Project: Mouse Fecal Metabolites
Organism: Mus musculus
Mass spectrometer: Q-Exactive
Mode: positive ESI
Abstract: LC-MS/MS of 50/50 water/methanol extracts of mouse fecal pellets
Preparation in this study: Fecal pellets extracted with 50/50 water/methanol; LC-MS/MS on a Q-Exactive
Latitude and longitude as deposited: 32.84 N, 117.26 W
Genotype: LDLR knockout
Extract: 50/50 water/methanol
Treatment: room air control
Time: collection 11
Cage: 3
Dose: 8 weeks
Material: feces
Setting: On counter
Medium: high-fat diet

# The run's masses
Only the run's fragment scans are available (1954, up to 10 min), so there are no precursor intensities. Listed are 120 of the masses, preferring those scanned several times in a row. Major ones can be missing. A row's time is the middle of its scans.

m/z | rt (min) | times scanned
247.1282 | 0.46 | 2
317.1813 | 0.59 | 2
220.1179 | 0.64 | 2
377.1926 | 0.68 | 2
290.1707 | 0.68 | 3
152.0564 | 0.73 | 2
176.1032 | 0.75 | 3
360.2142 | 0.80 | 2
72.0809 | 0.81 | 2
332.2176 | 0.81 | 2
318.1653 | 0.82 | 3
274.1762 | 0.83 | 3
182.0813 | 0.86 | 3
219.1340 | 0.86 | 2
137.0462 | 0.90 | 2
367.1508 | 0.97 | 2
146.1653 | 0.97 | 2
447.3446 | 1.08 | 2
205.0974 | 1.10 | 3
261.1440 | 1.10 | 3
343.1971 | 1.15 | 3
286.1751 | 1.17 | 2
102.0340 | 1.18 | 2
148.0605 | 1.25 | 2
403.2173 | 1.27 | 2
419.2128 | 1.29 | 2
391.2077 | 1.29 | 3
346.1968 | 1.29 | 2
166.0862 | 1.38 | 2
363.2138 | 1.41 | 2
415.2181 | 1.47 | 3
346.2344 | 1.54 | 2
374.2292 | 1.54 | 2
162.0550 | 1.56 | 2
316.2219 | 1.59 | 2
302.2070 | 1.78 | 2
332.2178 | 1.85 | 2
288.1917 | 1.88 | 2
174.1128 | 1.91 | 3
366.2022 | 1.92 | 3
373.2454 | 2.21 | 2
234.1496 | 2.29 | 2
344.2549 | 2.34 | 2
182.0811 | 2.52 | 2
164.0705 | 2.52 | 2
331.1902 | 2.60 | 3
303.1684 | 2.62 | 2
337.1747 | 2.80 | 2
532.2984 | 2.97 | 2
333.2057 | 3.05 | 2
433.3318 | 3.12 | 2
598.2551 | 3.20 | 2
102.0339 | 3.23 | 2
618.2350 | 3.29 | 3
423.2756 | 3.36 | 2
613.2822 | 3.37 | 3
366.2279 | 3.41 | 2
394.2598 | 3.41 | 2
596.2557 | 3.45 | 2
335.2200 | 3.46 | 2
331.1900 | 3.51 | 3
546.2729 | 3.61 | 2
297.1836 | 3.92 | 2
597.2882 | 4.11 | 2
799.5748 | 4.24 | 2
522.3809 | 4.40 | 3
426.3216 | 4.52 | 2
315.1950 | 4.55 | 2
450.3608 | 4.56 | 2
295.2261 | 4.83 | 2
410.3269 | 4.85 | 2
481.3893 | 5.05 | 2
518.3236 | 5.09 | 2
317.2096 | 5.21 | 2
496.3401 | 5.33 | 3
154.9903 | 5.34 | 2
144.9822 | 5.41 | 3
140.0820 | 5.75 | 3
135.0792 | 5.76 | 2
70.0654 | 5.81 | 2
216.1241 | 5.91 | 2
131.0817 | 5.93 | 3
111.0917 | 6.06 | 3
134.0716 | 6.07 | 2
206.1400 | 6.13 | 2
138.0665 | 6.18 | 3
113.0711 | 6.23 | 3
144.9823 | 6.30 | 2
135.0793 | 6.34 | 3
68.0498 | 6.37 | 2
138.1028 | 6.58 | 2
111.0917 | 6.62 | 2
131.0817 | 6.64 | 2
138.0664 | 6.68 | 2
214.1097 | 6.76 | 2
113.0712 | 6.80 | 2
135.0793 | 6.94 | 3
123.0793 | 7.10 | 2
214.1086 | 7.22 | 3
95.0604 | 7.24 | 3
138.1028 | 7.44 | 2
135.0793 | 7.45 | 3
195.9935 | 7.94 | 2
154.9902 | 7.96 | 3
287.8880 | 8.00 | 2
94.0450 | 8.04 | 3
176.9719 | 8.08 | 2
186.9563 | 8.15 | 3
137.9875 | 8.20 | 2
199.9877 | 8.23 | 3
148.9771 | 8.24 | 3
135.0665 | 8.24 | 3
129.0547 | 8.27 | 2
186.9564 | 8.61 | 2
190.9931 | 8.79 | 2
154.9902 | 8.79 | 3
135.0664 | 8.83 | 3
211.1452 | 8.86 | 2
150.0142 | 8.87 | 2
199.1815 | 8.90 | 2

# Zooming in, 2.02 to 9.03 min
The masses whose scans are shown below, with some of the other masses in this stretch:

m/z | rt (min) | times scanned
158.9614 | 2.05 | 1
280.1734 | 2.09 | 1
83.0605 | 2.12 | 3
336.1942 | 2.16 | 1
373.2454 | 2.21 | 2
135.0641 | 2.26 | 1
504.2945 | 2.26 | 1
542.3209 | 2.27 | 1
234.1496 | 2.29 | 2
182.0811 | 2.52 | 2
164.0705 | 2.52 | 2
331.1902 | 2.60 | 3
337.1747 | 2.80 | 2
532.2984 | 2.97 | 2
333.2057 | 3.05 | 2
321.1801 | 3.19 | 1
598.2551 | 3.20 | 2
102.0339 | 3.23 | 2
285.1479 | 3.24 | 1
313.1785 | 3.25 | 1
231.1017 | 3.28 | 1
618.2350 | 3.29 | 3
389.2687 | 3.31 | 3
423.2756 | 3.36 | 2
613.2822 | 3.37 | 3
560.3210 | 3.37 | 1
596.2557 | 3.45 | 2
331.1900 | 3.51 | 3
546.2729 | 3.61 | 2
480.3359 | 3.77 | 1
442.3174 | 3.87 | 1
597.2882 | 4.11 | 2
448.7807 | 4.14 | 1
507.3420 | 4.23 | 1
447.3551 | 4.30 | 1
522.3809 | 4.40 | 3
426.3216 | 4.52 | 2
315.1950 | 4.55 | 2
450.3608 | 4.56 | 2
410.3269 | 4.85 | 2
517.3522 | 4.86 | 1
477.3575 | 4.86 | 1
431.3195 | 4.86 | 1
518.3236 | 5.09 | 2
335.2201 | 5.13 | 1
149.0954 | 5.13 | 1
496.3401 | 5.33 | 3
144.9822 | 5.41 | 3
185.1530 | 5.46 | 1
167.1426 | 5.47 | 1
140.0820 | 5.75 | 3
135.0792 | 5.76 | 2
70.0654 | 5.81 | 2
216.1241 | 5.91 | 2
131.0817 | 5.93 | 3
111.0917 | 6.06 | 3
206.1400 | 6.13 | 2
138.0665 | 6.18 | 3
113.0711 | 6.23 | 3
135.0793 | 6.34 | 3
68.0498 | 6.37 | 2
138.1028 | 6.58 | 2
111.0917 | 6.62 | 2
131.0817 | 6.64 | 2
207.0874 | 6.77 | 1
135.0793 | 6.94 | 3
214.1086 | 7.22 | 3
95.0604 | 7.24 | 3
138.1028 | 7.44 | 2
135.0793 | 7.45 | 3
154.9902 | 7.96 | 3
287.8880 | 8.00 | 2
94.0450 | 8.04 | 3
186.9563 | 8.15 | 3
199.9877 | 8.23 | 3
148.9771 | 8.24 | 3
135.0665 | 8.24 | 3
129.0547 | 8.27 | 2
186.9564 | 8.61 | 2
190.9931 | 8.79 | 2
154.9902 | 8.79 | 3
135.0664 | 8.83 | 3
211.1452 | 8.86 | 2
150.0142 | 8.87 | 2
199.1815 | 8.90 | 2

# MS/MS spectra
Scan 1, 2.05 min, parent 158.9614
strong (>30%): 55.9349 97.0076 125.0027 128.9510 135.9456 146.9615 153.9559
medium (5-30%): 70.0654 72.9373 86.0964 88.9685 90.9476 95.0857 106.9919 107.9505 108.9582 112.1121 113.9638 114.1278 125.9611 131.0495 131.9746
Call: Reads as salt cluster ion. Estimated probability 0.80.

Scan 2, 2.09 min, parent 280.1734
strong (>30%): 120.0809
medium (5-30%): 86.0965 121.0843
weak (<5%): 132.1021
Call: [M+H]+ of C15H22N2O3; a weak lead is H-Ile-Phe, CCC(C)C(N)C(=O)NC(Cc1ccccc1)C(=O)O or something close to it. What was isolated is the M+1 isotope of that ion. Estimated probability 0.69.

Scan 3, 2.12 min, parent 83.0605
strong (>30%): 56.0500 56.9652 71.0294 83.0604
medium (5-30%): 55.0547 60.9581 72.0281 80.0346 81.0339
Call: Ion formula C4H7N2+; adduct and structure open. A better scan would help confirm this. Much of the strong signal is not assigned to this ion.

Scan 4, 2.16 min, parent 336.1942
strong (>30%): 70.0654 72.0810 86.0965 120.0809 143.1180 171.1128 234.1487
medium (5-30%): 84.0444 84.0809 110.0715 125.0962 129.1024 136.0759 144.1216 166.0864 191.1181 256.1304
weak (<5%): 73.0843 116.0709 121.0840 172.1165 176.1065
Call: Ion formula probably C17H26N3O4+. A better scan would help confirm this. Estimated probability 0.71.
Possible structures for C17H25N3O4 [M+H]+ (probability): 7% Ala-Val-Phe, CC(N)C(=O)NC(C(=O)NC(Cc1ccccc1)C(=O)O)C(C)C | 7% Gly-Leu-Phe, CC(C)CC(NC(=O)CN)C(=O)NC(Cc1ccccc1)C(=O)O | 86% something else
Peaks: 70.0654 C4H8N+ | 72.0810 C4H10N+ | 84.0444 C4H6NO+ | 84.0809 C5H10N+ | 86.0965 C5H12N+ | 110.0715 C5H8N3+ | 116.0709 C5H10NO2+ | 120.0809 C8H10N+ | 125.0962 C8H13O+ | 129.1024 C6H13N2O+ | 136.0759 C8H10NO+ | 143.1180 C7H15N2O+ | 166.0864 C9H12NO2+ | 171.1128 C8H15N2O2+ | 176.1065 C11H14NO+ | 191.1181 C11H15N2O+ | 234.1487 C14H20NO2+ | 256.1304 C11H18N3O4+

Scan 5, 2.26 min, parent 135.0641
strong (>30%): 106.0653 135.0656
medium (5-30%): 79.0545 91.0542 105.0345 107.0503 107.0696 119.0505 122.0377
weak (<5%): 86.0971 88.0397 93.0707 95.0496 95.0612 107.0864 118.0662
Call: Low-mass fragments fit 88.0397 C3H6NO2+. No formula scored well. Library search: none.

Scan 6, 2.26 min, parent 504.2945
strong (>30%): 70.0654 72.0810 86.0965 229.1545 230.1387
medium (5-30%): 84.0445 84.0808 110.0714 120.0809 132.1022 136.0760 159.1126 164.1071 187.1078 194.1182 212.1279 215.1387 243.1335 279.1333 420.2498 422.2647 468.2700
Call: Low-mass fragments fit 120.0809 C8H10N+, 86.0965 C5H12N+, 84.0808 C5H10N+, 84.0445 C4H6NO+, 72.0810 C4H10N+, 70.0654 C4H8N+. Commonly read as 86.0965 (leucine or isoleucine immonium), 70.0654 (proline immonium), though other structures fit. No formula scored well. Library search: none.

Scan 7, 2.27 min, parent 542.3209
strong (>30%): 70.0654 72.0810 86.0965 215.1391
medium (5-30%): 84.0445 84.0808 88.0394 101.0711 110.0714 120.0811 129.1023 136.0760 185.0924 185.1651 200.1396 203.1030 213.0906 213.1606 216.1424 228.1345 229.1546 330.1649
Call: [M+H]+ of C25H43N5O8; a weak lead is CC(C)CC(N)C(=O)NC(CC(=O)O)C(=O)NC(C(=O)N1CCCC1C(=O)NC(C(=O)O)C(C)C)C(C)C or something close to it. Estimated probability 0.52.
Peaks: 70.0654 C4H8N+ | 72.0810 C4H10N+ | 84.0445 C4H6NO+ | 84.0808 C5H10N+ | 86.0965 C5H12N+ | 88.0394 C3H6NO2+ | 101.0711 C4H9N2O+ | 110.0714 C5H8N3+ | 120.0811 C8H10N+ | 129.1023 C6H13N2O+ | 136.0760 C8H10NO+ | 185.0924 C8H13N2O3+ | 185.1651 C10H21N2O+ | 200.1396 C9H18N3O2+ | 203.1030 C8H15N2O4+ | 213.0906 C14H13O2+ | 213.1606 C11H21N2O2+ | 215.1391 C10H19N2O3+ | 228.1345 C10H18N3O3+ | 229.1546 C11H21N2O3+ | 330.1649 C14H24N3O6+

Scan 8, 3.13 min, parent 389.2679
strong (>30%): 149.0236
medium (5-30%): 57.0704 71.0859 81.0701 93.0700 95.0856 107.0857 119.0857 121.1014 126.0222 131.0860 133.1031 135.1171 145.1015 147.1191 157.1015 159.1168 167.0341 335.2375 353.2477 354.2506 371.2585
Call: Ion formula C24H37O4+; adduct and structure open. Estimated probability 1.00.
Peaks: 57.0704 C4H9+ | 71.0859 C5H11+ | 81.0701 C6H9+ | 93.0700 C7H9+ | 95.0856 C7H11+ | 107.0857 C8H11+ | 119.0857 C9H11+ | 121.1014 C9H13+ | 131.0860 C10H11+ | 135.1171 C10H15+ | 145.1015 C11H13+ | 149.0236 C8H5O3+ | 157.1015 C12H13+ | 159.1168 C12H15+ | 167.0341 C8H7O4+ | 335.2375 C24H31O+ | 353.2477 C24H33O2+ | 371.2585 C24H35O3+

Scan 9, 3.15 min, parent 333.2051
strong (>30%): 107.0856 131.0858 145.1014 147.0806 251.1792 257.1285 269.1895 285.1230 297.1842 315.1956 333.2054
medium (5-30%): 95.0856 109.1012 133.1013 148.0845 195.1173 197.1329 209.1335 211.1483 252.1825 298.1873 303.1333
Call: Ion formula C20H29O4+; adduct and structure open. Estimated probability 1.00.
Peaks: 95.0856 C7H11+ | 107.0856 C8H11+ | 109.1012 C8H13+ | 131.0858 C10H11+ | 133.1013 C10H13+ | 145.1014 C11H13+ | 147.0806 C10H11O+ | 197.1329 C15H17+ | 211.1483 C16H19+ | 251.1792 C19H23+ | 269.1895 C19H25O+ | 297.1842 C20H25O2+ | 315.1956 C20H27O3+ | 333.2054 precursor

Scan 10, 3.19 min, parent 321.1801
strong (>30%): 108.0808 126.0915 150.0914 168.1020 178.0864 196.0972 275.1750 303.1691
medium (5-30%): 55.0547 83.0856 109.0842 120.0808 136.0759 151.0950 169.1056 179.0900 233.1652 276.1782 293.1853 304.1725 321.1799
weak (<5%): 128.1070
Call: Likely formula C17H24N2O4 ([M+H]+, ion C17H25N2O4+). Estimated probability 0.92.
Peaks: 55.0547 C4H7+ | 83.0856 C6H11+ | 108.0808 C7H10N+ | 120.0808 C8H10N+ | 126.0915 C7H12NO+ | 128.1070 C7H14NO+ | 136.0759 C8H10NO+ | 150.0914 C9H12NO+ | 168.1020 C9H14NO2+ | 178.0864 C10H12NO2+ | 196.0972 C10H14NO3+ | 233.1652 C14H21N2O+ | 275.1750 C16H23N2O2+ | 293.1853 C16H25N2O3+ | 303.1691 C17H23N2O3+ | 321.1799 precursor

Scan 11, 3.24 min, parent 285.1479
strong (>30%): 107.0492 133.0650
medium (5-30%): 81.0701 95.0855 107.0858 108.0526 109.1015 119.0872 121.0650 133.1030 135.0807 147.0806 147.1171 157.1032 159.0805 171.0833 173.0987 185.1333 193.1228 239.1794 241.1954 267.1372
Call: Ion formula C18H21O3+; adduct and structure open. Estimated probability 1.00.
Peaks: 81.0701 C6H9+ | 95.0855 C7H11+ | 107.0492 C7H7O+ | 107.0858 C8H11+ | 109.1015 C8H13+ | 121.0650 C8H9O+ | 133.0650 C9H9O+ | 135.0807 C9H11O+ | 147.0806 C10H11O+ | 147.1171 C11H15+ | 159.0805 C11H11O+ | 185.1333 C14H17+ | 193.1228 C12H17O2+ | 267.1372 C18H19O2+

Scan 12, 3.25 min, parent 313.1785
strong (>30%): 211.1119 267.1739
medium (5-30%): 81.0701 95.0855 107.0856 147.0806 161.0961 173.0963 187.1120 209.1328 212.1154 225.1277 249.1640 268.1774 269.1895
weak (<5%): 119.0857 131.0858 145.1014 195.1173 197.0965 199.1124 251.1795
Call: Ion formula C20H25O3+; adduct and structure open. Estimated probability 1.00.
Peaks: 81.0701 C6H9+ | 95.0855 C7H11+ | 107.0856 C8H11+ | 119.0857 C9H11+ | 131.0858 C10H11+ | 145.1014 C11H13+ | 147.0806 C10H11O+ | 161.0961 C11H13O+ | 173.0963 C12H13O+ | 187.1120 C13H15O+ | 195.1173 C15H15+ | 197.0965 C14H13O+ | 199.1124 C14H15O+ | 209.1328 C16H17+ | 211.1119 C15H15O+ | 225.1277 C16H17O+ | 249.1640 C19H21+ | 251.1795 C19H23+ | 267.1739 C19H23O+ | 269.1895 C19H25O+

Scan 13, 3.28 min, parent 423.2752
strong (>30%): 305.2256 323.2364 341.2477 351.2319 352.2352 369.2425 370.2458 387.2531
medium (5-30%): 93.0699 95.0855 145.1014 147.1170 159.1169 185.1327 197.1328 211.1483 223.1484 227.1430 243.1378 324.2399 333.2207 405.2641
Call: Likely formula C24H38O6 ([M+H]+, ion C24H39O6+). Estimated probability 0.99.
Possible structures for C24H38O6 [M+H]+ (probability): 9% CC(CCC(=O)O)C1CCC2C3C(=O)C(O)C4CC(O)CCC4(C)C3CC(O)C12C | 8% CC(CCC(=O)O)C1CCC2C3C(O)CC4CC(O)CCC4(C)C3C(=O)C(O)C12C | 83% something else
Peaks: 93.0699 C7H9+ | 95.0855 C7H11+ | 145.1014 C11H13+ | 147.1170 C11H15+ | 159.1169 C12H15+ | 185.1327 C14H17+ | 197.1328 C15H17+ | 211.1483 C16H19+ | 223.1484 C17H19+ | 227.1430 C16H19O+ | 305.2256 C23H29+ | 323.2364 C23H31O+ | 333.2207 C24H29O+ | 341.2477 C23H33O2+ | 351.2319 C24H31O2+ | 369.2425 C24H33O3+ | 387.2531 C24H35O4+ | 405.2641 C24H37O5+

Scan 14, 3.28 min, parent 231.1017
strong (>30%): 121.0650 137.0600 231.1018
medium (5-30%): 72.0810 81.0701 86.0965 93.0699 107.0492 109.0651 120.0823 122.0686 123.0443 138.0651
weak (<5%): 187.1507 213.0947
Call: C14H14O3, [M+H]+: Dihydroresveratrol or an isomer (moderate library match). Oc1cc(O)cc(CCc2ccc(O)cc2)c1.
Peaks: 107.0492 C7H7O+ | 121.0650 C8H9O+ | 137.0600 C8H9O2+ | 231.1018 precursor

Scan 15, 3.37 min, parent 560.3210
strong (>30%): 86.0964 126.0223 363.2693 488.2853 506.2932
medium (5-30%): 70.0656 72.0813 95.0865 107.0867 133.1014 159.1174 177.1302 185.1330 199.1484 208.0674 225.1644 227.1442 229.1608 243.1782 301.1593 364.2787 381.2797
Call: Ion formula probably C29H47NNaO8+. Another ion of the same compound would help confirm this. Estimated probability 0.67.
Peaks: 70.0656 C4H8N+ | 72.0813 C4H10N+ | 86.0964 C5H12N+ | 95.0865 C7H11+ | 107.0867 C8H11+ | 133.1014 C10H13+ | 159.1174 C12H15+ | 185.1330 C14H17+ | 199.1484 C15H19+ | 225.1644 C17H21+ | 227.1442 C16H19O+ | 301.1593 C22H21O+ | 363.2693 C26H35O+ | 364.2787 C26H36O+• | 381.2797 C26H37O2+

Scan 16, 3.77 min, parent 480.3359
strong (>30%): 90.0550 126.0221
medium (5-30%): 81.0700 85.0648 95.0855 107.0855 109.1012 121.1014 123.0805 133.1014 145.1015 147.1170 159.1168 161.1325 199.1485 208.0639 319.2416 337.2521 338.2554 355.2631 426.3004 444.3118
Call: Likely formula C27H45NO6 ([M+H]+, ion C27H46NO6+). A better scan would help confirm this. Estimated probability 0.70.
Peaks: 81.0700 C6H9+ | 85.0648 C5H9O+ | 90.0550 C3H8NO2+ | 95.0855 C7H11+ | 107.0855 C8H11+ | 109.1012 C8H13+ | 121.1014 C9H13+ | 123.0805 C8H11O+ | 133.1014 C10H13+ | 145.1015 C11H13+ | 147.1170 C11H15+ | 159.1168 C12H15+ | 161.1325 C12H17+ | 199.1485 C15H19+ | 319.2416 C24H31+ | 337.2521 C24H33O+ | 355.2631 C24H35O2+ | 426.3004 C27H40NO3+ | 444.3118 C27H42NO4+

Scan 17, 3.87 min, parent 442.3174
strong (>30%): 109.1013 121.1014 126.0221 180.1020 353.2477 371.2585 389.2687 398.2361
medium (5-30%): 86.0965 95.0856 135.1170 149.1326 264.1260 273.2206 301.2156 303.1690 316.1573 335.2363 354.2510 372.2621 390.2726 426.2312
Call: Ion formula probably C24H44NO6+. Estimated probability 0.78. Class: Steroids and steroid derivatives.
Peaks: 95.0856 C7H11+ | 109.1013 C8H13+ | 121.1014 C9H13+ | 135.1170 C10H15+ | 149.1326 C11H17+ | 180.1020 C10H14NO2+ | 353.2477 C24H33O2+ | 371.2585 C24H35O3+ | 389.2687 C24H37O4+

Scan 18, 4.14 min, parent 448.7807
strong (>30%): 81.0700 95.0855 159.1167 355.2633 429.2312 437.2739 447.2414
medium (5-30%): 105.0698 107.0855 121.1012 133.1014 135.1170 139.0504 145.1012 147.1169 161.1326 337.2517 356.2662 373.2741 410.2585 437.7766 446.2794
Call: Low-mass fragments fit 161.1326 C12H17+, 159.1167 C12H15+, 147.1169 C11H15+, 145.1012 C11H13+, 135.1170 C10H15+, 133.1014 C10H13+, 121.1012 C9H13+, 107.0855 C8H11+, 105.0698 C8H9+, 95.0855 C7H11+, 81.0700 C6H9+. No formula scored well. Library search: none.

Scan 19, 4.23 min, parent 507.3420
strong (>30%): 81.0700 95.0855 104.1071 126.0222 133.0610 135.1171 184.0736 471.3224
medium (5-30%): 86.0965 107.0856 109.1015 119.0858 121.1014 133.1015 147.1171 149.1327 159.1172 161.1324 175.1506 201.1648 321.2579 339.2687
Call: Neutral losses: 2 H2O to 471.3224. Low-mass fragments fit 161.1324 C12H17+, 159.1172 C12H15+, 149.1327 C11H17+, 147.1171 C11H15+, 135.1171 C10H15+, 133.1015 C10H13+, 121.1014 C9H13+, 119.0858 C9H11+, 109.1015 C8H13+, 107.0856 C8H11+, 104.1071 C5H14NO+, 95.0855 C7H11+, 86.0965 C5H12N+, 81.0700 C6H9+. Commonly read as 104.1071 (choline), though other structures fit. Tentative formulas, best first: C28H47N2O6+ 0.26. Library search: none. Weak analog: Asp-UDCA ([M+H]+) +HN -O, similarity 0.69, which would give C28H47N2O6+.

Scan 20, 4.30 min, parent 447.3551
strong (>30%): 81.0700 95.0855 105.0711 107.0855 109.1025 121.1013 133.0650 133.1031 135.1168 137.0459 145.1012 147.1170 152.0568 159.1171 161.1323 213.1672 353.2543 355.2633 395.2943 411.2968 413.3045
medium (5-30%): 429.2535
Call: Low-mass fragments fit 161.1323 C12H17+, 159.1171 C12H15+, 147.1170 C11H15+, 145.1012 C11H13+, 135.1168 C10H15+, 121.1013 C9H13+, 107.0855 C8H11+, 105.0711 C8H9+, 95.0855 C7H11+, 81.0700 C6H9+. No formula scored well. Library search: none.

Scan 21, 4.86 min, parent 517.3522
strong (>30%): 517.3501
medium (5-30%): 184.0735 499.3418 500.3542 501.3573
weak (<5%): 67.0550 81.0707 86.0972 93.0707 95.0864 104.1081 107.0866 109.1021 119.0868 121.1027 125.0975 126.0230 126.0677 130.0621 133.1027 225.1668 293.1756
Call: Neutral losses: H2O to 499.3418. Low-mass fragments fit 119.0868 C9H11+, 109.1021 C8H13+, 107.0866 C8H11+, 104.1081 C5H14NO+, 95.0864 C7H11+, 93.0707 C7H9+, 86.0972 C5H12N+, 81.0707 C6H9+, 67.0550 C5H7+. Commonly read as 104.1081 (choline), though other structures fit. No formula scored well. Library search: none.

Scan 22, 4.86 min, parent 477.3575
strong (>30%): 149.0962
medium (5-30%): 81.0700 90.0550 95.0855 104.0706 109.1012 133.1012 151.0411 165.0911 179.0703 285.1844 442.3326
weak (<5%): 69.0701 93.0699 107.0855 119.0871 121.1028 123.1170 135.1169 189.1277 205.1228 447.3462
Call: Likely formula C29H48O5 ([M+H]+, ion C29H49O5+). Estimated probability 0.78.
Possible structures for C29H48O5 [M+H]+ (probability): 11% CC1=C(C)C(=O)C(CCC(C)(O)CCCC(C)CCCC(C)CCCC(C)C(=O)O)=C(C)C1=O | 7% Cc1c(C)c2c(c(C)c1O)CCC(C)(CCCC(C)CCCC(C)(O)CCCC(C)C(=O)O)O2 (in silico) | 82% something else
Peaks: 69.0701 C5H9+ | 81.0700 C6H9+ | 93.0699 C7H9+ | 95.0855 C7H11+ | 107.0855 C8H11+ | 109.1012 C8H13+ | 123.1170 C9H15+ | 133.1012 C10H13+ | 135.1169 C10H15+ | 149.0962 C10H13O+ | 165.0911 C10H13O2+ | 179.0703 C10H11O3+ | 189.1277 C13H17O+ | 205.1228 C13H17O2+ | 447.3462 C28H47O4+

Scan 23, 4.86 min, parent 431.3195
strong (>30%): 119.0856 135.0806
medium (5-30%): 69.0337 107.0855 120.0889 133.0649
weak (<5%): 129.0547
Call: Likely formula C27H42O4 ([M+H]+, ion C27H43O4+). Estimated probability 0.72.
Peaks: 69.0337 C4H5O+ | 107.0855 C8H11+ | 119.0856 C9H11+ | 129.0547 C6H9O3+ | 133.0649 C9H9O+ | 135.0806 C9H11O+

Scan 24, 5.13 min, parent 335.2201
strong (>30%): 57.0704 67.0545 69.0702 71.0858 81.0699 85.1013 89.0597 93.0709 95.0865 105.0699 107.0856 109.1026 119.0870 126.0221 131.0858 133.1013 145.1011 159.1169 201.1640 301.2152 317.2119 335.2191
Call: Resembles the [M+H-H2O]+ spectrum of FA 20:4;O (m/z 303.2319); the precursor differs by +O2. That gives C20H31O4+. The link is tentative.
Peaks: 57.0704 C4H9+ | 67.0545 C5H7+ | 69.0702 C5H9+ | 71.0858 C5H11+ | 81.0699 C6H9+ | 93.0709 C7H9+ | 95.0865 C7H11+ | 105.0699 C8H9+ | 107.0856 C8H11+ | 131.0858 C10H11+ | 133.1013 C10H13+ | 145.1011 C11H13+ | 159.1169 C12H15+ | 201.1640 C15H21+ | 317.2119 C20H29O3+ | 335.2191 precursor

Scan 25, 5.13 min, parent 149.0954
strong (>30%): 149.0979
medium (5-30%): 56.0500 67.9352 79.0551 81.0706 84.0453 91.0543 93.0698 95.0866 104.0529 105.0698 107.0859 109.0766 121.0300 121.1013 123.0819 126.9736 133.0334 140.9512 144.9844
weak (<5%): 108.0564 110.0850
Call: Neutral losses: CO to 121.1013, C2H2O to 107.0859. Low-mass fragments fit 121.1013 C9H13+, 109.0766 C6H9N2+, 107.0859 C8H11+, 105.0698 C8H9+, 95.0866 C7H11+, 93.0698 C7H9+, 91.0543 C7H7+, 81.0706 C6H9+, 79.0551 C6H7+. Commonly read as 91.0543 (benzyl or tropylium), though other structures fit. No formula scored well. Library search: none.

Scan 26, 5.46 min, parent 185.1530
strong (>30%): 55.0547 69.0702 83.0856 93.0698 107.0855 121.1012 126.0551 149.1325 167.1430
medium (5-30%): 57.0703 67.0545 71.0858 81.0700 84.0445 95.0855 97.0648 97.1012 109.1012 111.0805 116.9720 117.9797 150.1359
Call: Likely delta-Undecalactone, CCCCCCC1CCCC(=O)O1 or a close isomer (C11H20O2, [M+H]+). Estimated probability 0.78.
Possible structures (probability): 21% delta-Undecalactone, CCCCCCC1CCCC(=O)O1 as [M+H]+ | 6% 11-hydroxyundecanoic acid, O=C(O)CCCCCCCCCCO as [M+H-H2O]+ | 4% CCCCCCC1(C)CCC(=O)O1 as [M+H]+ | 69% something else
Peaks: 55.0547 C4H7+ | 57.0703 C4H9+ | 67.0545 C5H7+ | 69.0702 C5H9+ | 71.0858 C5H11+ | 81.0700 C6H9+ | 83.0856 C6H11+ | 93.0698 C7H9+ | 95.0855 C7H11+ | 97.0648 C6H9O+ | 97.1012 C7H13+ | 107.0855 C8H11+ | 109.1012 C8H13+ | 111.0805 C7H11O+ | 121.1012 C9H13+ | 149.1325 C11H17+ | 167.1430 C11H19O+

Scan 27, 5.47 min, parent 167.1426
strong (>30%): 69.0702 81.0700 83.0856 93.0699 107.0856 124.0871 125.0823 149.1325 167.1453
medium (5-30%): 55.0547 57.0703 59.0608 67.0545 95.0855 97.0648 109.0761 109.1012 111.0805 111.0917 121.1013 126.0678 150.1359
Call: Elutes with scan 26, and the two masses fit one molecule, C11H20O2, as [M+H]+ there and [M+H-H2O]+ here. From this scan alone: Neutral losses: H2O to 149.1325, C2H6O to 121.1013, C4H8 to 111.0805. Tentative formulas, best first: C11H19O+ 0.91. Assuming C11H19O+: assigned ions: 149.1325 C11H17+, 121.1013 C9H13+, 111.0805 C7H11O+, 109.1012 C8H13+, 107.0856 C8H11+, 97.0648 C6H9O+, 95.0855 C7H11+, 93.0699 C7H9+, 83.0856 C6H11+, 81.0700 C6H9+, 69.0702 C5H9+, 67.0545 C5H7+, 57.0703 C4H9+, 55.0547 C4H7+. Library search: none.

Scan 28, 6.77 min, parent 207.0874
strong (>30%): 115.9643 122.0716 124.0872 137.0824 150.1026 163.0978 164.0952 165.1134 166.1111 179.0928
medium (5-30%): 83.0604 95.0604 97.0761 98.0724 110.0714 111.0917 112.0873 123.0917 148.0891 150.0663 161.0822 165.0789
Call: Ion formula probably C9H11N4O2+. The call may need more than this one scan. Estimated probability 0.58.
Peaks: 83.0604 C4H7N2+ | 95.0604 C5H7N2+ | 97.0761 C5H9N2+ | 110.0714 C5H8N3+ | 111.0917 C6H11N2+ | 122.0716 C6H8N3+ | 123.0917 C7H11N2+ | 124.0872 C6H10N3+ | 137.0824 C6H9N4+ | 150.0663 C7H8N3O+ | 161.0822 C8H9N4+ | 163.0978 C8H11N4+ | 179.0928 C8H11N4O+

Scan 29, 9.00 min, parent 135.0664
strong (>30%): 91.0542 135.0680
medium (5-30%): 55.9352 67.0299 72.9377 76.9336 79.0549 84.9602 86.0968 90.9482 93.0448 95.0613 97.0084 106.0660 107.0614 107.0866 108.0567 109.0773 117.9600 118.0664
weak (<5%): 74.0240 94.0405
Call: Likely formula C6H6N4 ([M+H]+, ion C6H7N4+).

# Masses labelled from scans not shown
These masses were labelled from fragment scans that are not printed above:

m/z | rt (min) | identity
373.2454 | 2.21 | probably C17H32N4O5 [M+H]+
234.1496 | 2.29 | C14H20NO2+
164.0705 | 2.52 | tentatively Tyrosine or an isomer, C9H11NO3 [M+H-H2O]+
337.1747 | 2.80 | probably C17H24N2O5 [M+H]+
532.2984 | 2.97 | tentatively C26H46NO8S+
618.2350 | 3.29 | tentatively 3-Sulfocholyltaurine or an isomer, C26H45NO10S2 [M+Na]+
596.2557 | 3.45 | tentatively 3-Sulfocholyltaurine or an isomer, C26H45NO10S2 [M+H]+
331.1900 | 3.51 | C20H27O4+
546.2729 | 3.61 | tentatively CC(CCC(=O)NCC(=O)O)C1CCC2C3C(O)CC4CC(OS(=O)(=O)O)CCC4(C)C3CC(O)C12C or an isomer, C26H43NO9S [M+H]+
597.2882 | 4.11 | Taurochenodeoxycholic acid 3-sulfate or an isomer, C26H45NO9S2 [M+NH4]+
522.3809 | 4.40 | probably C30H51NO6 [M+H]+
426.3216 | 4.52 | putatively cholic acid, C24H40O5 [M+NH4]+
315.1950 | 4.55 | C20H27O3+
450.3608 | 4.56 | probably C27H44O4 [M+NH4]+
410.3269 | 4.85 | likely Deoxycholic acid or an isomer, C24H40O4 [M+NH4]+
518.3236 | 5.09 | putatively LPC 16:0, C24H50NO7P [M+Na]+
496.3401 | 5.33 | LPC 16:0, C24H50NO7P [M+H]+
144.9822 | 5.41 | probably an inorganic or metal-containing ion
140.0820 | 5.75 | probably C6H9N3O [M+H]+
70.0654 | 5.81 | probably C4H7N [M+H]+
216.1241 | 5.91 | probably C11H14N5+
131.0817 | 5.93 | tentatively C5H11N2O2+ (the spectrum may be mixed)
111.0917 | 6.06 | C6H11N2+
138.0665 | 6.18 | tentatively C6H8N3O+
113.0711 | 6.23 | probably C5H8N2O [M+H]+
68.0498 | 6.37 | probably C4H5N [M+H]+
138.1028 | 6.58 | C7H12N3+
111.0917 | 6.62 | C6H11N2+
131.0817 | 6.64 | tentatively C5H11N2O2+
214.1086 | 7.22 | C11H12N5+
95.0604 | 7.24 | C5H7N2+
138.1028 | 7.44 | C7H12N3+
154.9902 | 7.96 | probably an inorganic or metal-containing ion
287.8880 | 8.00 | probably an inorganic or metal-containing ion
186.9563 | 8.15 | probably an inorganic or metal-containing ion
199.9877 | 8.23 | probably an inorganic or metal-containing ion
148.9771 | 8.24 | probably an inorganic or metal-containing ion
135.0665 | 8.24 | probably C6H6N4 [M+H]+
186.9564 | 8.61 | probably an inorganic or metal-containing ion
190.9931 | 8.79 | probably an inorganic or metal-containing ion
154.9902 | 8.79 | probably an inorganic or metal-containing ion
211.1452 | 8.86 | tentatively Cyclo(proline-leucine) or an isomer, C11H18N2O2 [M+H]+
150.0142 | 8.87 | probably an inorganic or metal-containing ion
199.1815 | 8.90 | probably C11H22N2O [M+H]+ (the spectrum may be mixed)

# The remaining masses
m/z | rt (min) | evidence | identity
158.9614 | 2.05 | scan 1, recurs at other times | probably a salt cluster ion (perhaps background, or a peak's tail)
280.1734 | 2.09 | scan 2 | perhaps an isotope peak of C15H23N2O3+
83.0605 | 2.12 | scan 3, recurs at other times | probably C4H7N2+ (the spectrum may be mixed) (perhaps background, or a peak's tail)
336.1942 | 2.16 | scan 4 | tentatively C17H26N3O4+
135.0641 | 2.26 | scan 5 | not assigned
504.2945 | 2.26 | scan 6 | not assigned
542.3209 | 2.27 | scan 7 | tentatively CC(C)CC(N)C(=O)NC(CC(=O)O)C(=O)NC(C(=O)N1CCCC1C(=O)NC(C(=O)O)C(C)C)C(C)C or an isomer, C25H43N5O8 [M+H]+
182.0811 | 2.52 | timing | probably [M+H]+ of the molecule that gives 164.0705 (tentatively Tyrosine or an isomer)
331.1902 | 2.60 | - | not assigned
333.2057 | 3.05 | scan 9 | C20H29O4+
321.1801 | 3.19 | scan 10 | probably C17H24N2O4 [M+H]+
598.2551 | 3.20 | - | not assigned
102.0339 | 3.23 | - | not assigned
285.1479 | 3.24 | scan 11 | C18H21O3+
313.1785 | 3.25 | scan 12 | C20H25O3+
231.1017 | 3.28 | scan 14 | tentatively Dihydroresveratrol or an isomer, C14H14O3 [M+H]+
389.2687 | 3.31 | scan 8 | C24H37O4+
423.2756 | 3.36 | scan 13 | probably C24H38O6 [M+H]+
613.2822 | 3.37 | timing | probably [M+NH4]+ of the molecule that gives 596.2557 (tentatively 3-Sulfocholyltaurine or an isomer)
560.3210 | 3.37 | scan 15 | tentatively C29H47NNaO8+
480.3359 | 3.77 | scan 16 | probably C27H45NO6 [M+H]+
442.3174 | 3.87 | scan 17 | tentatively C24H44NO6+
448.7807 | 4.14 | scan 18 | not assigned
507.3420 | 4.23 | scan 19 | not assigned
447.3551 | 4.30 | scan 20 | not assigned
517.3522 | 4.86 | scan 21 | not assigned
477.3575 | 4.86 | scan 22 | probably C29H48O5 [M+H]+
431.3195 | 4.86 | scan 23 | probably C27H42O4 [M+H]+
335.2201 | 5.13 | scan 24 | C20H31O4+
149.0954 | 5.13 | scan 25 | not assigned
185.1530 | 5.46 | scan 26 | likely delta-Undecalactone or an isomer, C11H20O2 [M+H]+
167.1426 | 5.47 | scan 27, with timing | probably [M+H-H2O]+ of the molecule that gives 185.1530 (likely delta-Undecalactone or an isomer)
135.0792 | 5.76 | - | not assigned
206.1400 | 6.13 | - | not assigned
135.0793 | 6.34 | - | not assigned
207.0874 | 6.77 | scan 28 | tentatively C9H11N4O2+
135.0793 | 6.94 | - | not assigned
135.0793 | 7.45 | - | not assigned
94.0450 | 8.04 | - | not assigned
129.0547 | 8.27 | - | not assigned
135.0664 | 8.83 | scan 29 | probably C6H6N4 [M+H]+

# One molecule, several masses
- At 2.52 min, 2 masses probably come from one molecule, tentatively Tyrosine or an isomer (C9H11NO3): 164.0705 [M+H-H2O]+ and 182.0811 [M+H]+.
- At 3.45 min, 2 masses probably come from one molecule, tentatively 3-Sulfocholyltaurine or an isomer (C26H45NO10S2): 596.2557 [M+H]+ and 613.2822 [M+NH4]+.
- At 5.46 min, 2 masses probably come from one molecule, likely delta-Undecalactone or an isomer (C11H20O2): 185.1530 [M+H]+ and 167.1426 [M+H-H2O]+.